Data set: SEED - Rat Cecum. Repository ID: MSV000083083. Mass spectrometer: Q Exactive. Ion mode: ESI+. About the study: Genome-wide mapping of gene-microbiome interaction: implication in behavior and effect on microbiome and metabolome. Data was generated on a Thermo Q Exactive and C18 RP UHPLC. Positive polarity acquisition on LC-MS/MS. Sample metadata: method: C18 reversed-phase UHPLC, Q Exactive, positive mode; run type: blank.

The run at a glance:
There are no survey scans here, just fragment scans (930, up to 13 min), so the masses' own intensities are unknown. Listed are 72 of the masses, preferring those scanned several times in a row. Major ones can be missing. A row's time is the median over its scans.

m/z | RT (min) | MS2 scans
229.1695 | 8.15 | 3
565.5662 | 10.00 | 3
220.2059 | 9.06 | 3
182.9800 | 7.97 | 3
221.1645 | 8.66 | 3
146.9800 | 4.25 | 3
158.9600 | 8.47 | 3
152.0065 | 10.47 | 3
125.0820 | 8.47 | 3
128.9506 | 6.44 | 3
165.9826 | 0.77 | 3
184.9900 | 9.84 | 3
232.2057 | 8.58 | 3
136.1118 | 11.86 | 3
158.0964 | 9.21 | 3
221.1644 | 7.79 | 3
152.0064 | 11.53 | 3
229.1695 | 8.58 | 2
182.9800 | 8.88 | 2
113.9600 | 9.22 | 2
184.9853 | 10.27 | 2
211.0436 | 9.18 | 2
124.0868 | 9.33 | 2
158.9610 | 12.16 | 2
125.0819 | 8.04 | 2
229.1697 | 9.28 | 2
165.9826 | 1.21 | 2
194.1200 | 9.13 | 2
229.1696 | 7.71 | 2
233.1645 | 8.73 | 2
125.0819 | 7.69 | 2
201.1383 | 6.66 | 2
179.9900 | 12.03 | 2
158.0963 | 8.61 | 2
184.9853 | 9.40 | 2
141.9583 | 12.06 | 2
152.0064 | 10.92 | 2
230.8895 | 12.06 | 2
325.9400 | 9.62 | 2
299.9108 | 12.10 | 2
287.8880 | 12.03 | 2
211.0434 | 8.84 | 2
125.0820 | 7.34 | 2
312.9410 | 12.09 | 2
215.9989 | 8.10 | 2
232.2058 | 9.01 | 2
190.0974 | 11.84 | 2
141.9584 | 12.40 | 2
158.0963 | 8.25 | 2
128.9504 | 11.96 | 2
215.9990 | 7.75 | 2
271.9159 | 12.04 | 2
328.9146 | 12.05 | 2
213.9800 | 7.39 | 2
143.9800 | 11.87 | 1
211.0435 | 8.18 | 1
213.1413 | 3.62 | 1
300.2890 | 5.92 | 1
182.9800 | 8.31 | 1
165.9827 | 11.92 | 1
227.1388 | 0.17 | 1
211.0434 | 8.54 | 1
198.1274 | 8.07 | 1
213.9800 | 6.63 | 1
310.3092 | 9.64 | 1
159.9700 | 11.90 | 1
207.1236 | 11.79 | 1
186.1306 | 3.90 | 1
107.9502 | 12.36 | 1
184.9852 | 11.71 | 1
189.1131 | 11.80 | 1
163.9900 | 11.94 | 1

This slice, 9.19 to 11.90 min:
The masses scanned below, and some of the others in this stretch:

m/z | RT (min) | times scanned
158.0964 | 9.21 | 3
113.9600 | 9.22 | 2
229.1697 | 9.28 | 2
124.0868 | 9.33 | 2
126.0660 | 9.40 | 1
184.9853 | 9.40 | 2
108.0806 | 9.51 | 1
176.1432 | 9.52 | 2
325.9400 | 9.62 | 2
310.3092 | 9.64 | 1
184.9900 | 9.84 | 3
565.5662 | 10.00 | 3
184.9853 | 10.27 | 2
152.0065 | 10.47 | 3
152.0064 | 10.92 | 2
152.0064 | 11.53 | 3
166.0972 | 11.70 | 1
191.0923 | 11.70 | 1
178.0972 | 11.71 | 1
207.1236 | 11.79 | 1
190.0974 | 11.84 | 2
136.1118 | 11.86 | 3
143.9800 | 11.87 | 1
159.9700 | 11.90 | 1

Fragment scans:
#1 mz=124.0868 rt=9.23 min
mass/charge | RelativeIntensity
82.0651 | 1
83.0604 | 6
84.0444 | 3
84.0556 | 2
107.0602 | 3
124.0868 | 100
Ion formula C6H10N3+; adduct and structure open. Confidence 1.00.
Assigned peaks:
82.0651 C5H8N+ (CH2N2 lost)
83.0604 C4H7N2+ (C2H3N lost)
84.0556 C3H6N3+ (C3H4 lost)
107.0602 C6H7N2+ (NH3 lost)
124.0868 C6H10N3+ (precursor)

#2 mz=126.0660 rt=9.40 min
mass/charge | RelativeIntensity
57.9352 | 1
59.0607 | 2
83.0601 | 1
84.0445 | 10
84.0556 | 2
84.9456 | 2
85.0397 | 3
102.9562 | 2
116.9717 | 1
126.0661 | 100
C5H8N3O+; most likely C5H7N3O as [M+H]+. No structure assigned. Confidence 0.98.
Chance of each structure for C5H7N3O [M+H]+:
2-amino-4-hydroxy-6-methylpyrimidine, Cc1cc(O)nc(N)n1, p=48%
not listed, p=52%
Assigned peaks:
59.0607 C2H7N2+ (C3HNO lost)
83.0601 C4H7N2+ (HNCO lost)
84.0445 C4H6NO+ (CH2N2 lost)
84.0556 C3H6N3+ (C2H2O lost)
85.0397 C3H5N2O+ (C2H3N lost)
126.0661 C5H8N3O+ (precursor)

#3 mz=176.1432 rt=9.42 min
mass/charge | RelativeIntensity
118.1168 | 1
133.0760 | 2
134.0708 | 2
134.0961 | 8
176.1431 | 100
Ion formula C12H18N+; adduct and structure open. Confidence 0.97.
Assigned peaks:
134.0961 C9H12N+ (C3H6 lost)
176.1431 C12H18N+ (precursor)

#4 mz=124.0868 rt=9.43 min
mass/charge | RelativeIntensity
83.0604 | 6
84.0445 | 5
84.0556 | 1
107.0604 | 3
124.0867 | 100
Ion formula C6H10N3+; adduct and structure open. Confidence 1.00.
Assigned peaks:
83.0604 C4H7N2+ (C2H3N lost)
84.0556 C3H6N3+ (C3H4 lost)
107.0604 C6H7N2+ (NH3 lost)
124.0867 C6H10N3+ (precursor)

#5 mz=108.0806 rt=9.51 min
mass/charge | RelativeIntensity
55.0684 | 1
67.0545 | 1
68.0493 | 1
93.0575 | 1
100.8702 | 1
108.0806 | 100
Ion formula C7H10N+; adduct and structure open. Confidence 1.00.
Assigned peaks:
67.0545 C5H7+ (C2H3N lost)
68.0493 C4H6N+ (C3H4 lost)
93.0575 C6H7N+•
108.0806 C7H10N+ (precursor)

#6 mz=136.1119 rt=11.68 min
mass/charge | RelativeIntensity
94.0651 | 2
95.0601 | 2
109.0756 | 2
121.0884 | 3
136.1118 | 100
Ion formula C9H14N+; adduct and structure open. Confidence 1.00.
Assigned peaks:
94.0651 C6H8N+ (C3H6 lost)
121.0884 C8H11N+•
136.1118 C9H14N+ (precursor)

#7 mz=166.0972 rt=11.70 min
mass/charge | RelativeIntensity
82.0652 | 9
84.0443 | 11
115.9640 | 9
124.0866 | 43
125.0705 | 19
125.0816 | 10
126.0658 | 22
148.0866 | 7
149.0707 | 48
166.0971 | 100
Ion formula C8H12N3O+; adduct and structure open. Confidence 1.00.
Assigned peaks:
82.0652 C5H8N+ (C3H4N2O lost)
84.0443 C4H6NO+ (C4H6N2 lost)
124.0866 C6H10N3+ (C2H2O lost)
125.0705 C6H9N2O+ (C2H3N lost)
126.0658 C5H8N3O+ (C3H4 lost)
148.0866 C8H10N3+ (H2O lost)
149.0707 C8H9N2O+ (NH3 lost)
166.0971 C8H12N3O+ (precursor)

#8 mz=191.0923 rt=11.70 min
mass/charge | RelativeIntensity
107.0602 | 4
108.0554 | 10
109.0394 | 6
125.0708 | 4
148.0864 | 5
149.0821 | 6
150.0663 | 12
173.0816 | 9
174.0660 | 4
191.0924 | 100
Ion formula C9H11N4O+; adduct and structure open. Confidence 1.00.
Assigned peaks:
107.0602 C6H7N2+ (C3H4N2O lost)
108.0554 C5H6N3+ (C4H5NO lost)
109.0394 C5H5N2O+ (C4H6N2 lost)
125.0708 C6H9N2O+ (C3H2N2 lost)
148.0864 C8H10N3+ (HNCO lost)
149.0821 C7H9N4+ (C2H2O lost)
150.0663 C7H8N3O+ (C2H3N lost)
173.0816 C9H9N4+ (H2O lost)
174.0660 C9H8N3O+ (NH3 lost)
191.0924 C9H11N4O+ (precursor)

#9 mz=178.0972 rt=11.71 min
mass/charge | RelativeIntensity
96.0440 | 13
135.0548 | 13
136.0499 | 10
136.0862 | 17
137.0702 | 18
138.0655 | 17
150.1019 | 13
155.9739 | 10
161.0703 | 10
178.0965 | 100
Ion formula C9H12N3O+; adduct and structure open. Confidence 0.97.
Assigned peaks:
96.0440 C5H6NO+ (C4H6N2 lost)
135.0548 C7H7N2O+ (C2H5N lost)
136.0499 C6H6N3O+ (C3H6 lost)
136.0862 C7H10N3+ (C2H2O lost)
137.0702 C7H9N2O+ (C2H3N lost)
138.0655 C6H8N3O+ (C3H4 lost)
150.1019 C8H12N3+ (CO lost)
161.0703 C9H9N2O+ (NH3 lost)
178.0965 C9H12N3O+ (precursor)

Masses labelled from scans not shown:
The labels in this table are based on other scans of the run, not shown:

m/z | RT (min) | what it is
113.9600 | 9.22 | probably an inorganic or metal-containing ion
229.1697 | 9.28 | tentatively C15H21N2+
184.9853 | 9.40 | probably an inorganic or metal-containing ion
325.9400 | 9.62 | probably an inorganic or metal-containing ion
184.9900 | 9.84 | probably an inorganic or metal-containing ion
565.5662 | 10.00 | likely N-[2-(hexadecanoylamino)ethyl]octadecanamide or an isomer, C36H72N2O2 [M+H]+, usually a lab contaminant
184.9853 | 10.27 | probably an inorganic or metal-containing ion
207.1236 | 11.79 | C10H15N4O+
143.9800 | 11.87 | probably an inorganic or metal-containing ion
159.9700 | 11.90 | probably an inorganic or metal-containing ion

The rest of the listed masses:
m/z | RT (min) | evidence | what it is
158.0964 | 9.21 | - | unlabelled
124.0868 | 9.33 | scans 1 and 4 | C6H10N3+
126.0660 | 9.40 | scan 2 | probably C5H7N3O [M+H]+
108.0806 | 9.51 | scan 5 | C7H10N+
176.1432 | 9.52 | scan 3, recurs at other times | C12H18N+ (perhaps background, or a peak's tail)
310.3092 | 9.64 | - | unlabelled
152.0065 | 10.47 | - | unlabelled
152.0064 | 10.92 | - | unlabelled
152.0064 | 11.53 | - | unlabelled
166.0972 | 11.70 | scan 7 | C8H12N3O+
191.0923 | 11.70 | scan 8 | C9H11N4O+
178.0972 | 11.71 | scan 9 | C9H12N3O+
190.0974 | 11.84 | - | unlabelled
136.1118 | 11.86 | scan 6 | C9H14N+